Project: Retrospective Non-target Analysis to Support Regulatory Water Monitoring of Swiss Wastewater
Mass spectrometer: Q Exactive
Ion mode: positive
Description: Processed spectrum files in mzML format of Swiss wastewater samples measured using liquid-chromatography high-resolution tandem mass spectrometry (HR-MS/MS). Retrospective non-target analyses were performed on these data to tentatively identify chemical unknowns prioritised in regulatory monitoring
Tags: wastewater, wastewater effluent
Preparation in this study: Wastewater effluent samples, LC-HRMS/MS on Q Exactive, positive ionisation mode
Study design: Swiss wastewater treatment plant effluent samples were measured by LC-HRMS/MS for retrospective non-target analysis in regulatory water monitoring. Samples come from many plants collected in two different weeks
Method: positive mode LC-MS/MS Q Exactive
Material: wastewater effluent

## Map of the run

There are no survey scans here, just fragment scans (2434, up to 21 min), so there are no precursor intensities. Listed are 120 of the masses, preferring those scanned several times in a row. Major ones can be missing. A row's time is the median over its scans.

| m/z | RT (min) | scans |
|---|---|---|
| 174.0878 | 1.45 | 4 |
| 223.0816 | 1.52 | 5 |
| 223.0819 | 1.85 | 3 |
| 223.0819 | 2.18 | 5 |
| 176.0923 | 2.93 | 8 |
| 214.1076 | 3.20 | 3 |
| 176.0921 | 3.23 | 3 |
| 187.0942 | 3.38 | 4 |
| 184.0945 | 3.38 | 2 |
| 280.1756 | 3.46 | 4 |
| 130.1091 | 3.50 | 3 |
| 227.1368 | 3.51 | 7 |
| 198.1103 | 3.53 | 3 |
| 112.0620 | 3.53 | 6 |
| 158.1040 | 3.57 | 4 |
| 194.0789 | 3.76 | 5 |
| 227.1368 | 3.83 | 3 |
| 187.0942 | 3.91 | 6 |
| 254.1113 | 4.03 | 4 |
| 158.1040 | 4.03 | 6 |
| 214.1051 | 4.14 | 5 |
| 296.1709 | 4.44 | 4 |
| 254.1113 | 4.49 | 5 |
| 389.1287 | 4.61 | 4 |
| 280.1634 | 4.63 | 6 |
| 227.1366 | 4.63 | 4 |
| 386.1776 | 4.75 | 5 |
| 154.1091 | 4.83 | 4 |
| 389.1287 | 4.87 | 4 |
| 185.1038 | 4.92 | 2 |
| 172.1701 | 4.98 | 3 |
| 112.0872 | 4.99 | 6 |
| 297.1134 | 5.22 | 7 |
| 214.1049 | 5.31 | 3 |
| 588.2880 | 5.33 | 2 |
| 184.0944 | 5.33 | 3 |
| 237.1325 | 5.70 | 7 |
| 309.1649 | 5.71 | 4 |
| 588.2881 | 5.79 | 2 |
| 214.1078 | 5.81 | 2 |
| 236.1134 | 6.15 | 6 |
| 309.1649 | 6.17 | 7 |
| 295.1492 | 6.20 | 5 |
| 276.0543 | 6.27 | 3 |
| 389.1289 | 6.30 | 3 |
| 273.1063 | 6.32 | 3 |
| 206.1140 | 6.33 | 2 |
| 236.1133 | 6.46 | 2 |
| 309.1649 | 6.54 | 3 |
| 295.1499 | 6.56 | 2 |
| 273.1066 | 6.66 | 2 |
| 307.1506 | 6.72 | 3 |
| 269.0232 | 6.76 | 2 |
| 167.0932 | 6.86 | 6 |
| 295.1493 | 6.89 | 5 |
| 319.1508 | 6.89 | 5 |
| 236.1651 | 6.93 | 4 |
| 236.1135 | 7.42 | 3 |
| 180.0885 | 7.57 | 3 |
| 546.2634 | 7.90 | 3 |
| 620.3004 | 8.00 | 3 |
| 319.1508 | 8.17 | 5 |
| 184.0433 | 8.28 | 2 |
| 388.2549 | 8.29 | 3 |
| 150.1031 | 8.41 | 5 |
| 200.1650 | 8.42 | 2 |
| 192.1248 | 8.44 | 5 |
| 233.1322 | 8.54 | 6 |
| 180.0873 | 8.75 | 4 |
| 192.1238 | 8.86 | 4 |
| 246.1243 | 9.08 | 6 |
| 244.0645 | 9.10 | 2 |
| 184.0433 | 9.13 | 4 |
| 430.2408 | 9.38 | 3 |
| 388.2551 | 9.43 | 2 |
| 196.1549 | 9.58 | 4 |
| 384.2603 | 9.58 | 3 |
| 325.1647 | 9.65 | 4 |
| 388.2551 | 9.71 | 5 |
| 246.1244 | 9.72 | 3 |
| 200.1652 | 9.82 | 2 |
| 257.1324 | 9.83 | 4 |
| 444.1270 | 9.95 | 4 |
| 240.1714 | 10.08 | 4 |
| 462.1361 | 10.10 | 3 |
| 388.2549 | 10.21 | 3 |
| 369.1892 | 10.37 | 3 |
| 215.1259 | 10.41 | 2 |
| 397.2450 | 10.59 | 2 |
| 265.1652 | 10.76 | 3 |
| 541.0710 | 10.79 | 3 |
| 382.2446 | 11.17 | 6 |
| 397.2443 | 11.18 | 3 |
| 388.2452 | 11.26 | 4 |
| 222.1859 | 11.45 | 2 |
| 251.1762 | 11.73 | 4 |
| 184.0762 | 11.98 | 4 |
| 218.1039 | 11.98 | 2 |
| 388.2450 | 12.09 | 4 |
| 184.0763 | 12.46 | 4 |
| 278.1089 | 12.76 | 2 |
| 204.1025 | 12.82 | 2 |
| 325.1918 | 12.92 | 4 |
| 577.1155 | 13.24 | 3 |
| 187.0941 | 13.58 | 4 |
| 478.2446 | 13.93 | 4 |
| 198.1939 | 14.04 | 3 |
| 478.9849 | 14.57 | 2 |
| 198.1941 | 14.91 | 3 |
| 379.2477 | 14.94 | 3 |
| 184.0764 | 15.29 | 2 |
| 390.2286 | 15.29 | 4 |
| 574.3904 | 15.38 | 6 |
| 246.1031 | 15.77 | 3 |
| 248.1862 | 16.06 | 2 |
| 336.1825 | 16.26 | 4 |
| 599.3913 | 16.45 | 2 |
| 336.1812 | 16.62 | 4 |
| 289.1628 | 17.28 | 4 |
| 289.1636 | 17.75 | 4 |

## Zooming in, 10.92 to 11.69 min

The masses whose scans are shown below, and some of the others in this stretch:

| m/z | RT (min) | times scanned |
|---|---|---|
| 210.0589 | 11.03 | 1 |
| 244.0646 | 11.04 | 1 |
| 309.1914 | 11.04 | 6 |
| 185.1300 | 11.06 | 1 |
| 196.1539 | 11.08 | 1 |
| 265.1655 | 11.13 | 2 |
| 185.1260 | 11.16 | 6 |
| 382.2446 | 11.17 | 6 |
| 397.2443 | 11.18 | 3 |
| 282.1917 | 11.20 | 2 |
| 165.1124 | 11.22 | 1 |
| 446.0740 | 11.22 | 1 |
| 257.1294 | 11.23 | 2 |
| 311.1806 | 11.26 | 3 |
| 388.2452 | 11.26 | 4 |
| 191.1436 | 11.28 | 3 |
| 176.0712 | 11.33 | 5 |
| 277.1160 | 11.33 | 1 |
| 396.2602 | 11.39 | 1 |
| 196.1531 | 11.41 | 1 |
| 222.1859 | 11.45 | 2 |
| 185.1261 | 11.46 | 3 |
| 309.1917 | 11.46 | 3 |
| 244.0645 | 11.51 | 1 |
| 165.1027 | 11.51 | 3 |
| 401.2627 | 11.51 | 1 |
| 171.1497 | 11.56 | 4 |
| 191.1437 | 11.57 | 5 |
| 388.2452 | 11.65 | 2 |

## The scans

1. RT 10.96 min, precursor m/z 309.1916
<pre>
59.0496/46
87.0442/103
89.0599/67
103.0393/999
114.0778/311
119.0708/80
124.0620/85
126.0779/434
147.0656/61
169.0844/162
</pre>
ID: Ion C14H29O7+, likely [M+H]+ of C14H28O7; structure open. This scan alone may not settle the call.
Possible structures for C14H28O7 [M+H]+ (probability): 2-[2-[2-[2-(2-butoxyethoxy)ethoxy]ethoxy]ethoxy]acetic acid, CCCCOCCOCCOCCOCCOCC(=O)O (5%); CCCCOC(=O)COCCOCCOCCOCCO (4%); CC(C)(C)OC(=O)COCCOCCOCCOCCO (3%); none of these (88%)
Peak assignments: m/z 147.0656 C6H11O4+; m/z 119.0708 C5H11O3+; m/z 103.0393 C4H7O3+; m/z 89.0599 C4H9O2+; m/z 87.0442 C4H7O2+; m/z 59.0496 C3H7O+

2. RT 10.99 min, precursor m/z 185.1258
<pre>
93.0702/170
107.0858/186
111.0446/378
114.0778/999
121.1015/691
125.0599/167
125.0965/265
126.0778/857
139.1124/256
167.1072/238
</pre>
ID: No formula scored well. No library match.

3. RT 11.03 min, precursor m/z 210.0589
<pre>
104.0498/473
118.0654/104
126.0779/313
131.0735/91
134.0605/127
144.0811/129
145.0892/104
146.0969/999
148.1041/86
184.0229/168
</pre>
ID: Fragments with one fitting formula: 146.0969 C10H12N+, 144.0811 C10H10N+, 118.0654 C8H8N+, 104.0498 C7H6N+. No formula scored well. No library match.

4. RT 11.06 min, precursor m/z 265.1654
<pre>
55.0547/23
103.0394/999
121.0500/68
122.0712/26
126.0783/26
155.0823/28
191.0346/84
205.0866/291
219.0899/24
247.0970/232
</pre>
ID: Ion C12H25O6+, likely [M+H]+ of C12H24O6; structure open.
Possible structures for C12H24O6 [M+H]+ (probability): CCCCOCCOCCOCCOC(=O)CO (in silico) (13%); 2-[2-[2-(2-butoxyethoxy)ethoxy]ethoxy]acetic acid, CCCCOCCOCCOCCOCC(=O)O (5%); butyl 2-[2-[2-(2-hydroxyethoxy)ethoxy]ethoxy]acetate, CCCCOC(=O)COCCOCCOCCO (4%); none of these (78%)
Peak assignments: m/z 121.0500 C4H9O4+; m/z 103.0394 C4H7O3+

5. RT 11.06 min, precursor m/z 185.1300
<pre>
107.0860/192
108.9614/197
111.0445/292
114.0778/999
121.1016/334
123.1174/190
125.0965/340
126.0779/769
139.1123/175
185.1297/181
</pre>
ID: Fragments with one fitting formula: 139.1123 C9H15O+, 125.0965 C8H13O+, 123.1174 C9H15+, 121.1016 C9H13+, 111.0445 C6H7O2+, 107.0860 C8H11+. No formula scored well. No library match.

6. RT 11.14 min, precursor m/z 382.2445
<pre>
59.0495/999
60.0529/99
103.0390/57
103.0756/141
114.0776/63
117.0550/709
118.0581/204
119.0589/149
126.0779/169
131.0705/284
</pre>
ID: Ion C17H36NO8+, likely [M+NH4]+ of C17H32O8; structure open.
Peak assignments: m/z 131.0705 C6H11O3+; m/z 117.0550 C5H9O3+; m/z 103.0756 C5H11O2+; m/z 103.0390 C4H7O3+; m/z 59.0495 C3H7O+

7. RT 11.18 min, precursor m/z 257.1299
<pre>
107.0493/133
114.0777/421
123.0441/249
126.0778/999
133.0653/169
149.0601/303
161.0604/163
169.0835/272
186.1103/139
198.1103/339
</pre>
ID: Best ion formula, uncertain: C15H17N2O2+. This scan alone may not settle the call.

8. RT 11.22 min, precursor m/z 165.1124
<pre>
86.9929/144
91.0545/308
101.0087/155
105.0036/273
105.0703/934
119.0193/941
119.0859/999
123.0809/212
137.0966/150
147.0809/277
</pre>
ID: No formula scored well. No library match.

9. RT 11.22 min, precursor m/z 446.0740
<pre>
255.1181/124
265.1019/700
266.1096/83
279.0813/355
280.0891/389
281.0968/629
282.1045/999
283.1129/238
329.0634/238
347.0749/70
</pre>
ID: Formula candidates: C24H17ClN3O2S+ 0.37. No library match.

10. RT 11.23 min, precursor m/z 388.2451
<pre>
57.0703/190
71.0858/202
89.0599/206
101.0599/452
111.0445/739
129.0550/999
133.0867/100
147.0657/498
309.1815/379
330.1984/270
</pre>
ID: Fragments with one fitting formula: 147.0657 C6H11O4+, 133.0867 C6H13O3+, 129.0550 C6H9O3+, 111.0445 C6H7O2+, 101.0599 C5H9O2+, 89.0599 C4H9O2+, 71.0858 C5H11+, 57.0703 C4H9+. Possible markers: 89.0599 (polyethylene glycol unit). Formula candidates: C18H34N3O6+ 0.45. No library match.

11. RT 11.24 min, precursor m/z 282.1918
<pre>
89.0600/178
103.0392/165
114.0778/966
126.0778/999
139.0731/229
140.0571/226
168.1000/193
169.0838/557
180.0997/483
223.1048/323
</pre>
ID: The ion is C12H28NO6+. This scan alone may not settle the call. Some main peaks are unassigned, so the spectrum may be mixed.

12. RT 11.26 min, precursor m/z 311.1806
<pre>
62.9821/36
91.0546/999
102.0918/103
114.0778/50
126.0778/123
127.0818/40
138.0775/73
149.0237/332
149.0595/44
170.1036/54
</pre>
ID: Fragments with one fitting formula: 102.0918 C5H12NO+, 91.0546 C7H7+. Possible markers: 91.0546 (benzyl or tropylium). No formula scored well. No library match.

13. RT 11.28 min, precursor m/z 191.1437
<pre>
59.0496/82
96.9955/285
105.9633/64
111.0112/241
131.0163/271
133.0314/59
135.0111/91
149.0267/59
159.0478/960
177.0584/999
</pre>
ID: Best ion formula, uncertain: C13H19O+. Some main peaks are unassigned, so the spectrum may be mixed.

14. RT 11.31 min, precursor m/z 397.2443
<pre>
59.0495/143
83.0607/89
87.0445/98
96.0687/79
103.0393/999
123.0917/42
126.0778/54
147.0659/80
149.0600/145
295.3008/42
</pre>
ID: Formula candidates: C18H37O9+ 0.74. Top candidate: [M+H]+ of C18H36O9. Under C18H37O9+: assigned product ions: 149.0600 C9H9O2+, 147.0659 C6H11O4+, 103.0393 C4H7O3+, 87.0445 C4H7O2+, 59.0495 C3H7O+. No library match.

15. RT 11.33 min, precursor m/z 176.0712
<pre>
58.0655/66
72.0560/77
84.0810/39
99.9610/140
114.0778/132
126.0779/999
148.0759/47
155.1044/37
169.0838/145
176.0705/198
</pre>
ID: Best ion formula, uncertain: C10H10NO2+. The call may need more than this one scan. Some main peaks are unassigned, so the spectrum may be mixed.

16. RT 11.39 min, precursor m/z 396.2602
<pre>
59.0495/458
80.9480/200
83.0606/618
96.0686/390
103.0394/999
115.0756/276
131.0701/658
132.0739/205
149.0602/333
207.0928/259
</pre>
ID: Fragments with one fitting formula: 115.0756 C6H11O2+, 103.0394 C4H7O3+, 83.0606 C4H7N2+, 59.0495 C3H7O+. No formula scored well. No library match.

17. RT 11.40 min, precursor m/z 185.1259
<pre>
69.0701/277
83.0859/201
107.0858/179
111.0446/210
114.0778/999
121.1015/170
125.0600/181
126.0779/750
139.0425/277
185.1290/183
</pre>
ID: No formula scored well. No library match.

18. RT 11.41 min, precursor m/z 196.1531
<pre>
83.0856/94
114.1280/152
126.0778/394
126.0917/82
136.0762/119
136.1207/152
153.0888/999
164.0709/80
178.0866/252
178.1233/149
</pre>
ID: No formula scored well. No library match.

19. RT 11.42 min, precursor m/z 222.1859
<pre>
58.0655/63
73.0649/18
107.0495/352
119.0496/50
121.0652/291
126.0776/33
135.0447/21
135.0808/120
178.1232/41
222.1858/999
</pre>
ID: Likely Tapentadol, CCC(c1cccc(O)c1)C(C)CN(C)C (C14H23NO, [M+H]+). Class: Benzene and substituted derivatives.
Possible structures for C14H23NO [M+H]+ (probability): Tapentadol, CCC(c1cccc(O)c1)C(C)CN(C)C (87%); none of these (13%)
Peak assignments: m/z 222.1858 precursor; m/z 178.1232 C11H16NO+ (loss of C3H8); m/z 135.0808 C9H11O+ from *C(CC)c1cccc(O)c1; m/z 121.0652 C8H9O+; m/z 119.0496 C8H7O+; m/z 107.0495 C7H7O+; m/z 73.0649 C4H9O+; m/z 58.0655 C3H8N+ dimethyliminium

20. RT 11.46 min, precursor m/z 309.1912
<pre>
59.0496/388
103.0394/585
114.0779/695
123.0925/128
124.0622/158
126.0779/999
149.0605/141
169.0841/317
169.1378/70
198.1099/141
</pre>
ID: The ion is C14H29O7+. This scan alone may not settle the call. Some main peaks are unassigned, so the spectrum may be mixed.

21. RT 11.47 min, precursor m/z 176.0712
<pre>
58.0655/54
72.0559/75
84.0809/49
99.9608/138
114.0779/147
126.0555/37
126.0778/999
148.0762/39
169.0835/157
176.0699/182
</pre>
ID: Best ion formula, uncertain: C10H10NO2+. The call may need more than this one scan. Some main peaks are unassigned, so the spectrum may be mixed.

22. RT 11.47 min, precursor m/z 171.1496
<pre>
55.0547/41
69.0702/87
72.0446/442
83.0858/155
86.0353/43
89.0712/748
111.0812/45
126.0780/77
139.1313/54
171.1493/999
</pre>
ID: Tentatively 3-Cyclohexyl-1,1-dimethylurea, CN(C)C(=O)NC1CCCCC1 (C9H18N2O, [M+H]+).
Possible structures for C9H18N2O [M+H]+ (probability): 3-Cyclohexyl-1,1-dimethylurea, CN(C)C(=O)NC1CCCCC1 (59%); none of these (41%)
Peak assignments: m/z 171.1493 precursor; m/z 111.0812 C7H11O+ (loss of C2H8N2); m/z 89.0712 C3H9N2O+ (loss of C6H10); m/z 83.0858 C6H11+ (loss of C3H8N2O); m/z 72.0446 C3H6NO+ (loss of C6H13N); m/z 69.0702 C5H9+; m/z 55.0547 C4H7+

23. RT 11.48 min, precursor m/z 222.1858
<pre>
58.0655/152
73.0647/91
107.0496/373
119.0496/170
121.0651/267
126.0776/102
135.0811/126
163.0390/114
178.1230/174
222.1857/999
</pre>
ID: Tentatively Tapentadol, CCC(c1cccc(O)c1)C(C)CN(C)C (C14H23NO, [M+H]+). Class: Benzene and substituted derivatives.
Possible structures for C14H23NO [M+H]+ (probability): Tapentadol, CCC(c1cccc(O)c1)C(C)CN(C)C (57%); none of these (43%)
Peak assignments: m/z 222.1857 precursor; m/z 178.1230 C11H16NO+ (loss of C3H8); m/z 135.0811 C9H11O+ (loss of C5H13N); m/z 121.0651 C8H9O+; m/z 119.0496 C8H7O+; m/z 107.0496 C7H7O+; m/z 73.0647 C4H9O+; m/z 58.0655 C3H8N+

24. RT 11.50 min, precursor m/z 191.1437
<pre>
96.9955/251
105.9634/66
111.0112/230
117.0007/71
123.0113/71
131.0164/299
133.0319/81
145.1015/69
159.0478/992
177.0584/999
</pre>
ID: Best ion formula, uncertain: C13H19O+. Some main peaks are unassigned, so the spectrum may be mixed.

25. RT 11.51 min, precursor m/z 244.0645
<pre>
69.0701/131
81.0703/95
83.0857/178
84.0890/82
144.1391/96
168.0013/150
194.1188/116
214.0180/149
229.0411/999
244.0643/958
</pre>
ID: Formula candidates: C10H14NO4S+ 0.54. Top candidate: [M+H]+ of C10H13NO4S. Under C10H14NO4S+: assigned product ions: 214.0180 C8H8NO4S+, 83.0857 C6H11+, 81.0703 C6H9+, 69.0701 C5H9+. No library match.

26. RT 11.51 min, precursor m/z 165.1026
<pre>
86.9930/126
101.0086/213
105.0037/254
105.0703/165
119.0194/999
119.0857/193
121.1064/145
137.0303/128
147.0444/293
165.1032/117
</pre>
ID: The ion is C9H13N2O+. This scan alone may not settle the call.

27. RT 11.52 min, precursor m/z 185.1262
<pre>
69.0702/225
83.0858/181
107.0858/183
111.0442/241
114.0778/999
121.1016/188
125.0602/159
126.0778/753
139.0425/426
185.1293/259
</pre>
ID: No formula scored well. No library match.

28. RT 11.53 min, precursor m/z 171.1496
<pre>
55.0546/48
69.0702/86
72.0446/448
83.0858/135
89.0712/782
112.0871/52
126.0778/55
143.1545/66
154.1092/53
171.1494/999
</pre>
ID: Tentatively 3-Cyclohexyl-1,1-dimethylurea, CN(C)C(=O)NC1CCCCC1 (C9H18N2O, [M+H]+).
Possible structures for C9H18N2O [M+H]+ (probability): 3-Cyclohexyl-1,1-dimethylurea, CN(C)C(=O)NC1CCCCC1 (59%); none of these (41%)
Peak assignments: m/z 171.1494 precursor; m/z 143.1545 C8H19N2+ (loss of CO); m/z 89.0712 C3H9N2O+ (loss of C6H10); m/z 83.0858 C6H11+ (loss of C3H8N2O); m/z 72.0446 C3H6NO+ (loss of C6H13N); m/z 69.0702 C5H9+; m/z 55.0546 C4H7+

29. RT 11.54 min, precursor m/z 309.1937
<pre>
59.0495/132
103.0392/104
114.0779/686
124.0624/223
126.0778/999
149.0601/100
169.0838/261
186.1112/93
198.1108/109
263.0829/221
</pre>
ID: Fragments with one fitting formula: 103.0392 C4H7O3+, 59.0495 C3H7O+. No formula scored well. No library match.

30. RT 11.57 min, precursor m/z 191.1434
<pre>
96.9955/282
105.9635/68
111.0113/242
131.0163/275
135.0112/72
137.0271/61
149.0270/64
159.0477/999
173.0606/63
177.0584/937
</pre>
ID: Best ion formula, uncertain: C13H19O+. Some main peaks are unassigned, so the spectrum may be mixed.

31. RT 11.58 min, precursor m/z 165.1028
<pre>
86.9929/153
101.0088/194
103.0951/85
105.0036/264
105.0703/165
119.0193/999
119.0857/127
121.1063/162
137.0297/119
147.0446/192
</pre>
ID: Best ion formula, uncertain: C9H13N2O+. The call may need more than this one scan. Some main peaks are unassigned, so the spectrum may be mixed.

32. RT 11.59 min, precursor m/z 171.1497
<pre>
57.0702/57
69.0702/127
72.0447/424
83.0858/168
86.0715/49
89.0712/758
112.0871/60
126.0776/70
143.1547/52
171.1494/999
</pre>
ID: Tentatively 3-Cyclohexyl-1,1-dimethylurea, CN(C)C(=O)NC1CCCCC1 (C9H18N2O, [M+H]+).
Possible structures for C9H18N2O [M+H]+ (probability): 3-Cyclohexyl-1,1-dimethylurea, CN(C)C(=O)NC1CCCCC1 (59%); none of these (41%)
Peak assignments: m/z 171.1494 precursor; m/z 143.1547 C8H19N2+ (loss of CO); m/z 89.0712 C3H9N2O+ (loss of C6H10); m/z 83.0858 C6H11+ (loss of C3H8N2O); m/z 72.0447 C3H6NO+ (loss of C6H13N); m/z 69.0702 C5H9+; m/z 57.0702 C4H9+

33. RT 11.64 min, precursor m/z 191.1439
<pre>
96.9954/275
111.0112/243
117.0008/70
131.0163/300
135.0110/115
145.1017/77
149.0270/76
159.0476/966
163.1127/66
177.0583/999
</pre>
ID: Best ion formula, uncertain: C13H19O+. Some main peaks are unassigned, so the spectrum may be mixed.

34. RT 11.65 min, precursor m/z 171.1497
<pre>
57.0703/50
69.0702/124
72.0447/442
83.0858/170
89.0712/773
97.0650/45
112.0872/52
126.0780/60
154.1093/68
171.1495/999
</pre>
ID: Tentatively 3-Cyclohexyl-1,1-dimethylurea, CN(C)C(=O)NC1CCCCC1 (C9H18N2O, [M+H]+).
Possible structures for C9H18N2O [M+H]+ (probability): 3-Cyclohexyl-1,1-dimethylurea, CN(C)C(=O)NC1CCCCC1 (59%); none of these (41%)
Peak assignments: m/z 171.1495 precursor; m/z 97.0650 C6H9O+ (loss of C3H10N2); m/z 89.0712 C3H9N2O+ (loss of C6H10); m/z 83.0858 C6H11+ (loss of C3H8N2O); m/z 72.0447 C3H6NO+ (loss of C6H13N); m/z 69.0702 C5H9+; m/z 57.0703 C4H9+

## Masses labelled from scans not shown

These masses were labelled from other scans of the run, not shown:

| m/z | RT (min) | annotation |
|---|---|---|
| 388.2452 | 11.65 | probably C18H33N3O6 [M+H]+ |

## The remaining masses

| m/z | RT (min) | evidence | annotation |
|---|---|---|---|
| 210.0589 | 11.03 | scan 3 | unknown |
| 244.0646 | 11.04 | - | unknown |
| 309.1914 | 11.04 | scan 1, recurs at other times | probably C14H28O7 [M+H]+ (perhaps background, or a peak's tail) |
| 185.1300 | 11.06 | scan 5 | unknown |
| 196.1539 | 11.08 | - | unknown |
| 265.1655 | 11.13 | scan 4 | probably C12H24O6 [M+H]+ |
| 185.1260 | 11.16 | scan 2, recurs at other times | unknown (perhaps background, or a peak's tail) |
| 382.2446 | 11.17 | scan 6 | probably C17H32O8 [M+NH4]+ |
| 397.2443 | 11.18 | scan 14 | unknown |
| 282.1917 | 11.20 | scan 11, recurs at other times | probably C12H28NO6+ (the spectrum may be mixed) (perhaps background, or a peak's tail) |
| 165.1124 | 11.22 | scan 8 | unknown |
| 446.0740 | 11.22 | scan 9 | unknown |
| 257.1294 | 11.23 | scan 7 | tentatively C15H17N2O2+ |
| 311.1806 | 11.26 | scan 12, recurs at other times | unknown (perhaps background, or a peak's tail) |
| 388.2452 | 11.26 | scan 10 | unknown |
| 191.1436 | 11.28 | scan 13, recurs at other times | tentatively C13H19O+ (the spectrum may be mixed) (perhaps background, or a peak's tail) |
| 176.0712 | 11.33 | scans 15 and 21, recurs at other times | tentatively C10H10NO2+ (the spectrum may be mixed) (perhaps background, or a peak's tail) |
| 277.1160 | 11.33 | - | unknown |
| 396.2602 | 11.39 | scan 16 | unknown |
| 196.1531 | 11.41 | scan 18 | unknown |
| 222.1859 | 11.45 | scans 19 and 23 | likely Tapentadol, C14H23NO [M+H]+ |
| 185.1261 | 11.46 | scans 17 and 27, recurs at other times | unknown (perhaps background, or a peak's tail) |
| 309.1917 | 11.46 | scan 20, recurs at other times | probably C14H29O7+ (the spectrum may be mixed) (perhaps background, or a peak's tail) |
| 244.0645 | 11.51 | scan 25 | unknown |
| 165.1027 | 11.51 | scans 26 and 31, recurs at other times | probably C9H13N2O+ (perhaps background, or a peak's tail) |
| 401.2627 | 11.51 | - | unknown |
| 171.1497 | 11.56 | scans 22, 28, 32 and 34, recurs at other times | tentatively 3-Cyclohexyl-1,1-dimethylurea, C9H18N2O [M+H]+ (perhaps background, or a peak's tail) |
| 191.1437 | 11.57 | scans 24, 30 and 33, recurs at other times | tentatively C13H19O+ (the spectrum may be mixed) (perhaps background, or a peak's tail) |